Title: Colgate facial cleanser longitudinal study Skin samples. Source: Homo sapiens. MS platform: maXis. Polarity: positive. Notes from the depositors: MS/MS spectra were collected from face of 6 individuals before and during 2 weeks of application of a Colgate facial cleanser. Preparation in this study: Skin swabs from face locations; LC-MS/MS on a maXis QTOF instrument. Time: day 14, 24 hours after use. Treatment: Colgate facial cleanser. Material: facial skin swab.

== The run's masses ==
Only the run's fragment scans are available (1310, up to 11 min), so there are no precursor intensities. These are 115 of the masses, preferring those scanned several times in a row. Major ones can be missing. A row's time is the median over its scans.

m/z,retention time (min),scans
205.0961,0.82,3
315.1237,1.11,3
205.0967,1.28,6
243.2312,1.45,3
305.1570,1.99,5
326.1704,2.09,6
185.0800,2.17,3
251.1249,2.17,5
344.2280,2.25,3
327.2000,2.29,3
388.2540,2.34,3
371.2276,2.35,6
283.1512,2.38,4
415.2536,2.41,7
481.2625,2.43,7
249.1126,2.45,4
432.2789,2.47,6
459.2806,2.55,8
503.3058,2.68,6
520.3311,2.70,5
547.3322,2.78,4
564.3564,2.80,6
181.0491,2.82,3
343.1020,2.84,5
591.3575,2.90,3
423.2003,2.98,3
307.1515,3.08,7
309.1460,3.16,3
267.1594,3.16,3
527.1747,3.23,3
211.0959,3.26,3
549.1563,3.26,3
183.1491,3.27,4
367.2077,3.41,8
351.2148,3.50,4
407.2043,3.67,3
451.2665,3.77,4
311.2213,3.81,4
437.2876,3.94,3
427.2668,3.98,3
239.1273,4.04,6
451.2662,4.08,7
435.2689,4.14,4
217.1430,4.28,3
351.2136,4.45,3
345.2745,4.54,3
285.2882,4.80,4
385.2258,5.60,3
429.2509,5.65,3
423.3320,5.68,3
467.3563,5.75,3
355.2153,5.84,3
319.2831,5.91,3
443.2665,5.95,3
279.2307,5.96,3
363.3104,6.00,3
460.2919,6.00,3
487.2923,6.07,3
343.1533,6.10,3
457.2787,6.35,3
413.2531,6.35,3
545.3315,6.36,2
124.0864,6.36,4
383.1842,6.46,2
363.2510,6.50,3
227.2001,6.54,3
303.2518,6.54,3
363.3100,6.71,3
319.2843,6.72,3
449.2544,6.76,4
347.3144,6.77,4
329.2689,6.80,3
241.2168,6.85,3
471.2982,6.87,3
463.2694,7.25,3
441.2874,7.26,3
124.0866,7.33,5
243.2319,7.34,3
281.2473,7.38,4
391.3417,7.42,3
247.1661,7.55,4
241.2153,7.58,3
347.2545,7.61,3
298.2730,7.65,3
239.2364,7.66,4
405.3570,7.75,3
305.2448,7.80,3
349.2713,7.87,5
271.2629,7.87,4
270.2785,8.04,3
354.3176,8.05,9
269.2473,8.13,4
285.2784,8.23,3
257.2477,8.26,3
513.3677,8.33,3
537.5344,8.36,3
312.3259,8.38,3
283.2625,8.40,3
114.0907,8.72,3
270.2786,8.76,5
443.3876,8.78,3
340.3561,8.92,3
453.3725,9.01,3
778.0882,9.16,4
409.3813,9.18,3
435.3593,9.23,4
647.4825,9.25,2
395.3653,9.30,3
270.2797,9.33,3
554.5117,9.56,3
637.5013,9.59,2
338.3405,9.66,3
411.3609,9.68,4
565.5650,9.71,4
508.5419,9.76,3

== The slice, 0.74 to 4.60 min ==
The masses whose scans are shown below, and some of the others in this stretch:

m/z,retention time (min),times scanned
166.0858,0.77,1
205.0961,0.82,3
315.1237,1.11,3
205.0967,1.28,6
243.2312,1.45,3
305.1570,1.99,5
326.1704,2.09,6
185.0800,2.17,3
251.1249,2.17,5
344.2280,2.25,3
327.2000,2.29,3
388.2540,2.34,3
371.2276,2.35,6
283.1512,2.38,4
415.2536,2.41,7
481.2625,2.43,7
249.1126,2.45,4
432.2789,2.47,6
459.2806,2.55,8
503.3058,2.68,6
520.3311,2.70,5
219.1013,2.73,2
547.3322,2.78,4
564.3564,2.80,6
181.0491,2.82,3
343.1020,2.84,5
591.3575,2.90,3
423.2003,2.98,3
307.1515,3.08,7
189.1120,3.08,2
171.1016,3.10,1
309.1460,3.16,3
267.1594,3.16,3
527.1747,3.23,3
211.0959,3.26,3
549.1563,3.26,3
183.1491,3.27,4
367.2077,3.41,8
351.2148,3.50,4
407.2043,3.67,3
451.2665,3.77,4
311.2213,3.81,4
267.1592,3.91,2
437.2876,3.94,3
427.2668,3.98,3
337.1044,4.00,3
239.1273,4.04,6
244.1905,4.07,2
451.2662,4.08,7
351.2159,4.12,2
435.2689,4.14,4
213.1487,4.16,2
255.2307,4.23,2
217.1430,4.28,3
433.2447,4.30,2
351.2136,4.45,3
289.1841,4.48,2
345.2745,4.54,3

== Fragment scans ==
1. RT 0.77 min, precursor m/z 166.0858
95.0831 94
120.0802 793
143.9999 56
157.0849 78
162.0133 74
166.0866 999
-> Ion C9H12NO2+, likely [M+H]+ of C9H11NO2; structure open. (p = 0.98).
Peaks:
  166.0866 = precursor
  120.0802 = C8H10N+ loss of CH2O2
Structure candidates for C9H11NO2 [M+H]+, most likely first:
  0.34 Phenylalanine, NC(Cc1ccccc1)C(=O)O
  0.66 other

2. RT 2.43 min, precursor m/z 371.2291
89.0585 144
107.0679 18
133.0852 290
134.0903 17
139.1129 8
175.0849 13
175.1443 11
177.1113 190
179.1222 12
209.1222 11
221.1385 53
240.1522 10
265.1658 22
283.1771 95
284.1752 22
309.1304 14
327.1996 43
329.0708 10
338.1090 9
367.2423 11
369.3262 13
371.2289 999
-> Composition C16H35O9+; not identified further. (p = 1.00). Likely class: Organooxygen compounds. May be an in-source fragment.
Peaks:
  371.2289 = precursor
  327.1996 = C14H31O8+ loss of C2H4O
  265.1658 = C12H25O6+
  221.1385 = C10H21O5+
  177.1113 = C8H17O4+
  133.0852 = C6H13O3+
  89.0585 = C4H9O2+

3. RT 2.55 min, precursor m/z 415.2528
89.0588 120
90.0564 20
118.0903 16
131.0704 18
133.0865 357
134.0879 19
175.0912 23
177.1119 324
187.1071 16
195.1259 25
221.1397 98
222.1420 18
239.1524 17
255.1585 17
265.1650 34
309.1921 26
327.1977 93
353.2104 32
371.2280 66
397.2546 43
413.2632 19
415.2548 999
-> Formula C18H38O10, ion [M+H]+. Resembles Nonaethylene glycol (C(COCCOCCOCCOCCO)OCCOCCOCCOCCO) but not peak for peak; possibly an isomer. Class: Organooxygen compounds.
Peaks:
  415.2548 = precursor
  371.2280 = C16H35O9+ loss of C2H4O
  309.1921 = C14H29O7+
  265.1650 = C12H25O6+
  221.1397 = C10H21O5+
  177.1119 = C8H17O4+
  133.0865 = C6H13O3+
  131.0704 = C6H11O3+
  89.0588 = C4H9O2+

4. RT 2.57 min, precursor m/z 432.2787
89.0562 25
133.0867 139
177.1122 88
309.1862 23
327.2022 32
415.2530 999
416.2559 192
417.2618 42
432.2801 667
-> Elutes with scan 3, and the two masses fit one molecule, C18H38O10, as [M+H]+ there and [M+NH4]+ here. Likely Nonaethylene glycol, OCCOCCOCCOCCOCCOCCOCCOCCOCCO (C18H38O10, [M+NH4]+). (p = 0.87).
Peaks:
  432.2801 = precursor
  415.2530 = C18H39O10+ loss of NH3
  177.1122 = C8H17O4+ (piece *CCOCCOCCOCCO)
  133.0867 = C6H13O3+ (piece *CCOCCOCCO)
Structure candidates for C18H38O10 [M+NH4]+, most likely first:
  0.87 Nonaethylene glycol, OCCOCCOCCOCCOCCOCCOCCOCCOCCO
  0.13 other

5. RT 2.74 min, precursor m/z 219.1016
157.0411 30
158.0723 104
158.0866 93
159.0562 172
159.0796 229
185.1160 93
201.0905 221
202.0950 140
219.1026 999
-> Composition C13H15O3+; not identified further. (p = 0.90).
Peaks:
  219.1026 = precursor
  201.0905 = C13H13O2+ loss of H2O
  159.0796 = C11H11O+ loss of C2H4O2
Structure candidates for C13H14O3 [M+H]+, most likely first:
  0.10 5-Acetyl-2-(1-hydroxy-1-methylethyl)benzofuran, CC(=O)c1ccc2oc(C(C)(C)O)cc2c1
  0.90 other

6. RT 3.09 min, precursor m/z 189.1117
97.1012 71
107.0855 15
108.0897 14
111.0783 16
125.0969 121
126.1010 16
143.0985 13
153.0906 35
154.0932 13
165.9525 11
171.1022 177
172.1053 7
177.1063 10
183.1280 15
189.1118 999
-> Tentative: Azelaic acid (C9H16O4, [M+H]+), O=C(O)CCCCCCCC(=O)O, or a close isomer. Belongs to Fatty Acyls.
Peaks:
  189.1118 = precursor
  171.1022 = C9H15O3+ loss of H2O
  153.0906 = C9H13O2+ loss of 2 H2O
  125.0969 = C8H13O+ loss of CH2O2 + H2O
  107.0855 = C8H11+
  97.1012 = C7H13+ loss of C2H4O4

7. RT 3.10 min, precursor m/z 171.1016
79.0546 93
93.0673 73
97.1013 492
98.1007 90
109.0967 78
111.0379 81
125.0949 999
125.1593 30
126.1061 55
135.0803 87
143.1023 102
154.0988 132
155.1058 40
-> Elutes with scan 6, and together they fit one molecule, C9H16O4, as [M+H]+ there and [M+H-H2O]+ here. That would make the ion C9H15O3+.
Peaks:
  135.0803 = C9H11O+ loss of 2 H2O
  125.0949 = C8H13O+ loss of CH2O2
  97.1013 = C7H13+ loss of C2H2O3
  79.0546 = C6H7+ loss of C3H8O3

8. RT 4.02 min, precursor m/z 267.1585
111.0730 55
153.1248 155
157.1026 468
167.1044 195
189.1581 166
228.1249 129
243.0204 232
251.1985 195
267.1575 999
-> Best ion formula, uncertain: C15H23O4+.

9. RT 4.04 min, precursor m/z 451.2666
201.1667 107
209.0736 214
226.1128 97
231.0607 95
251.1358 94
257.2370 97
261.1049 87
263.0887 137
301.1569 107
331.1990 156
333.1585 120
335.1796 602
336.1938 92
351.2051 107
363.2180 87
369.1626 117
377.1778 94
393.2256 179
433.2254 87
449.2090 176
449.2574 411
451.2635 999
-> Best ion formula, uncertain: C23H40NaO7+. This spectrum alone may not be enough to confirm it.

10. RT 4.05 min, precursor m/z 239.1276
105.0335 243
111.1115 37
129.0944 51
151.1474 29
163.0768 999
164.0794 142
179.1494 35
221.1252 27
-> Composition C13H19O4+; not identified further. This scan alone may not settle the call.

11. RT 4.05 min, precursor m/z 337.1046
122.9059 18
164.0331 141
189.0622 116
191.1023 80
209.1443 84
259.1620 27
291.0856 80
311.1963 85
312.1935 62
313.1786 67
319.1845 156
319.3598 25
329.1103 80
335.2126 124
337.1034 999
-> Best ion formula, uncertain: C18H18NaO5+. Another ion of the same compound would help confirm this.

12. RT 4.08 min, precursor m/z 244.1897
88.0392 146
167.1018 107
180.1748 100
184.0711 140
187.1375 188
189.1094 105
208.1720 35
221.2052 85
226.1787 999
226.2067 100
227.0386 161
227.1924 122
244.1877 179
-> Best ion formula, uncertain: C13H26NO3+. (p = 0.81).
Peaks:
  244.1877 = precursor
  226.1787 = C13H24NO2+ loss of H2O
  180.1748 = C12H22N+ loss of CH2O2 + H2O
  88.0392 = C3H6NO2+

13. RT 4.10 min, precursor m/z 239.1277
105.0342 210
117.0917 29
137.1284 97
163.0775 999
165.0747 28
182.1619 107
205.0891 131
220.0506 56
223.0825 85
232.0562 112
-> Composition C13H19O4+; not identified further. This scan alone may not settle the call. Much of the strong signal is not assigned to this ion.

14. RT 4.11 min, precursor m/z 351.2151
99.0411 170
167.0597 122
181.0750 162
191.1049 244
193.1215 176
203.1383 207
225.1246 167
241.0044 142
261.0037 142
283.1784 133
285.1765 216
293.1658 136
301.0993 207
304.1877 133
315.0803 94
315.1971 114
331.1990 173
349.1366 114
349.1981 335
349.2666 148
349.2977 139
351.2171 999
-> Composition C20H31O5+; not identified further. This scan alone may not settle the call. Much of the strong signal is not assigned to this ion.

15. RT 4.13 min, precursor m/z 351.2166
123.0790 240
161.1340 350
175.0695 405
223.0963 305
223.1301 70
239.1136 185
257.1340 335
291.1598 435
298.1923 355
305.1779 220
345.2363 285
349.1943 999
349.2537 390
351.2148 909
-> Composition C20H31O5+; not identified further. This scan alone may not settle the call.

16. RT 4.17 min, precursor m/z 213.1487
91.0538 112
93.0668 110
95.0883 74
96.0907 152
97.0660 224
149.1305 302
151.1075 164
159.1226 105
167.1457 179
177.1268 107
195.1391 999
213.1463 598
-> Composition C12H21O3+; not identified further. This scan alone may not settle the call.

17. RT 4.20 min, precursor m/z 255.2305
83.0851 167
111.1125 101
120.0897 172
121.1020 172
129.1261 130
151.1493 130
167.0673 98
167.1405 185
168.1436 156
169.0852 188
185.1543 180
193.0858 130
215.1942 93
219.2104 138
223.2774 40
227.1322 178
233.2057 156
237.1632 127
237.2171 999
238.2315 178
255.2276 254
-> Ion C16H31O2+, likely [M+H]+ of C16H30O2; structure open.

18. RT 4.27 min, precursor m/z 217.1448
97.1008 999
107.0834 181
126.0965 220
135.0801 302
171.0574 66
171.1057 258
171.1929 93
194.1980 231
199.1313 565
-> Tentative formulas, best first: C11H21O4+ 0.75. Top candidate: [M+H]+ of C11H20O4. If C11H21O4+: assigned ions: 199.1313 C11H19O3+, 135.0801 C9H11O+, 97.1008 C7H13+. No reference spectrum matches.

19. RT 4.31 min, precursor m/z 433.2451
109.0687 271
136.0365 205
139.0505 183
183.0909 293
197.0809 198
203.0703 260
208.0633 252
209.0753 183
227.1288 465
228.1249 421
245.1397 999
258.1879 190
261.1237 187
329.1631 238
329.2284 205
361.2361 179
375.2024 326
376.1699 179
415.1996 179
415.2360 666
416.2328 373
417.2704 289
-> Composition C21H37O9+; not identified further. This scan alone may not settle the call.

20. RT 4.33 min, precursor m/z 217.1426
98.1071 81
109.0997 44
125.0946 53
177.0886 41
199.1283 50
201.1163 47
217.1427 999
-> Best ion formula, uncertain: C11H21O4+.

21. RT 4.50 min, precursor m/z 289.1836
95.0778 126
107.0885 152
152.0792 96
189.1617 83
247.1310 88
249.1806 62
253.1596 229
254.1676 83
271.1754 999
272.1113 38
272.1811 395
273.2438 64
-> Best ion formula, uncertain: C15H29O3S+. This scan alone may not settle the call.

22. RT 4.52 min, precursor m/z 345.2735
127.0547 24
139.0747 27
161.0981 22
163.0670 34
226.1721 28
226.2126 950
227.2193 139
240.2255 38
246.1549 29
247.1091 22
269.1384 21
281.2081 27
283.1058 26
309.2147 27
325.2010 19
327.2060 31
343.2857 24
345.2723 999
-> Best ion formula, uncertain: C18H37N2O4+. This scan alone may not settle the call.

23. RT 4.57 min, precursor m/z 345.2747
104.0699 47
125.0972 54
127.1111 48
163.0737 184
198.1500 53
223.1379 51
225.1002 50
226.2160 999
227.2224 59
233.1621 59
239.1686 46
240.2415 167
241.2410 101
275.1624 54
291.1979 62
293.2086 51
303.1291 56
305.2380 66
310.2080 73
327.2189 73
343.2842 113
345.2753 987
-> [M+H]+ of C18H36N2O4; a weak lead is CCCCCCCCCCCC(=O)NCCN(CCO)CC(=O)O or something close to it. This scan alone may not settle the call. (p = 0.62).
Peaks:
  345.2753 = precursor
  226.2160 = C14H28NO+
  198.1500 = C11H20NO2+
  127.1111 = C8H15O+
  125.0972 = C8H13O+
  104.0699 = C4H10NO2+

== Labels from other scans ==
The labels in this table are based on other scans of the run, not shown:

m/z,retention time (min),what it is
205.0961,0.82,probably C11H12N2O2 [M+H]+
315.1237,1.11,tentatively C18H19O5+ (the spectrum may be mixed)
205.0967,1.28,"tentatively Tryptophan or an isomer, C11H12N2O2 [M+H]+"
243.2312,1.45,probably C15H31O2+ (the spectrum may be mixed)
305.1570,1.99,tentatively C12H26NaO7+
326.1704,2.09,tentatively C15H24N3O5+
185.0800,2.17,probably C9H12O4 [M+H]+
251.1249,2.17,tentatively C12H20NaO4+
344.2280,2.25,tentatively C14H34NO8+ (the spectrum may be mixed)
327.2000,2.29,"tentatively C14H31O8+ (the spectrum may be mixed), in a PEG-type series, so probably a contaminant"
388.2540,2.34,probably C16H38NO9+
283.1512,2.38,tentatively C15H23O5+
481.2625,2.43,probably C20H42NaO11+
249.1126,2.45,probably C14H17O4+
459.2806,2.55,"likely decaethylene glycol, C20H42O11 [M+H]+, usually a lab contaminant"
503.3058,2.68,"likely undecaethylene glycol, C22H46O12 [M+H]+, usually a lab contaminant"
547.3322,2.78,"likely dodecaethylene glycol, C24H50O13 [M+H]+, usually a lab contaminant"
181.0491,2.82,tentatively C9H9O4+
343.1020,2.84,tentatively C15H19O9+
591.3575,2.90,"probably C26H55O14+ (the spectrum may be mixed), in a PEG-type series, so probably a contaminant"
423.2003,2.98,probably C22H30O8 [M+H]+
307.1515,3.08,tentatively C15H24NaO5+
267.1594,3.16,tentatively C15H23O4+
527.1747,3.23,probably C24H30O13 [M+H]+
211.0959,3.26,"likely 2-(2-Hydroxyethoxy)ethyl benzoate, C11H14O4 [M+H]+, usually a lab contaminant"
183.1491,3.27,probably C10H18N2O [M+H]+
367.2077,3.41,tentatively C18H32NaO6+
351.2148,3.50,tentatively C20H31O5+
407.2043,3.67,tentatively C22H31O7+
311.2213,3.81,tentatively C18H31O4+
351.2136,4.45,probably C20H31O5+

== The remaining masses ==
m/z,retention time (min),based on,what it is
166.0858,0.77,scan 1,probably C9H11NO2 [M+H]+
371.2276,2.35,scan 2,"C16H35O9+, in a PEG-type series, so probably a contaminant"
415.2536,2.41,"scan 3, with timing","probably [M+H]+ of the molecule that gives 432.2789 (likely Nonaethylene glycol), usually a lab contaminant"
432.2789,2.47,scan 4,"likely Nonaethylene glycol, C18H38O10 [M+NH4]+, usually a lab contaminant"
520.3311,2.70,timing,"probably [M+NH4]+ of the molecule that gives 503.3058 (likely undecaethylene glycol), usually a lab contaminant"
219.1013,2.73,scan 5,C13H15O3+
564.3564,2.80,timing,"probably [M+NH4]+ of the molecule that gives 547.3322 (likely dodecaethylene glycol), usually a lab contaminant"
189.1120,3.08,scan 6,"tentatively Azelaic acid or an isomer, C9H16O4 [M+H]+"
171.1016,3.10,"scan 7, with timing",probably [M+H-H2O]+ of the molecule that gives 189.1120 (tentatively Azelaic acid or an isomer)
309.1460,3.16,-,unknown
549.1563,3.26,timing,probably [M+Na]+ of the molecule that gives 527.1747 (C24H30O13)
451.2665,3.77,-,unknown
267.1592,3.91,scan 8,tentatively C15H23O4+
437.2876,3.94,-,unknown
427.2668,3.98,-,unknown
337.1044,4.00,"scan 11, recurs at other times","tentatively C18H18NaO5+ (perhaps background, or a peak's tail)"
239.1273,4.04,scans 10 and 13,probably C13H19O4+
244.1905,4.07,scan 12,tentatively C13H26NO3+
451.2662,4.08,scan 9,tentatively C23H40NaO7+
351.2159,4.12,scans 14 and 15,probably C20H31O5+ (the spectrum may be mixed)
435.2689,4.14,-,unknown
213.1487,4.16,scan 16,probably C12H21O3+
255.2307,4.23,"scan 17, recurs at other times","probably C16H30O2 [M+H]+ (perhaps background, or a peak's tail)"
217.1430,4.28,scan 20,tentatively C11H21O4+
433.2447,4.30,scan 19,probably C21H37O9+
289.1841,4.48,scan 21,tentatively C15H29O3S+
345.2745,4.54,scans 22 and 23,"tentatively CCCCCCCCCCCC(=O)NCCN(CCO)CC(=O)O or an isomer, C18H36N2O4 [M+H]+, usually a lab contaminant"

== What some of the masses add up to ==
- At 2.47 min, 2 masses probably come from one molecule, likely Nonaethylene glycol (C18H38O10), usually a lab contaminant: 432.2789 [M+NH4]+ and 415.2536 [M+H]+.
- At 2.68 min, 2 masses probably come from one molecule, likely undecaethylene glycol (C22H46O12), usually a lab contaminant: 503.3058 [M+H]+ and 520.3311 [M+NH4]+.
- At 2.78 min, 2 masses probably come from one molecule, likely dodecaethylene glycol (C24H50O13), usually a lab contaminant: 547.3322 [M+H]+ and 564.3564 [M+NH4]+.
- At 3.08 min, 2 masses probably come from one molecule, tentatively Azelaic acid or an isomer (C9H16O4): 189.1120 [M+H]+ and 171.1016 [M+H-H2O]+.
- At 3.23 min, 2 masses probably come from one molecule, C24H30O13: 527.1747 [M+H]+ and 549.1563 [M+Na]+.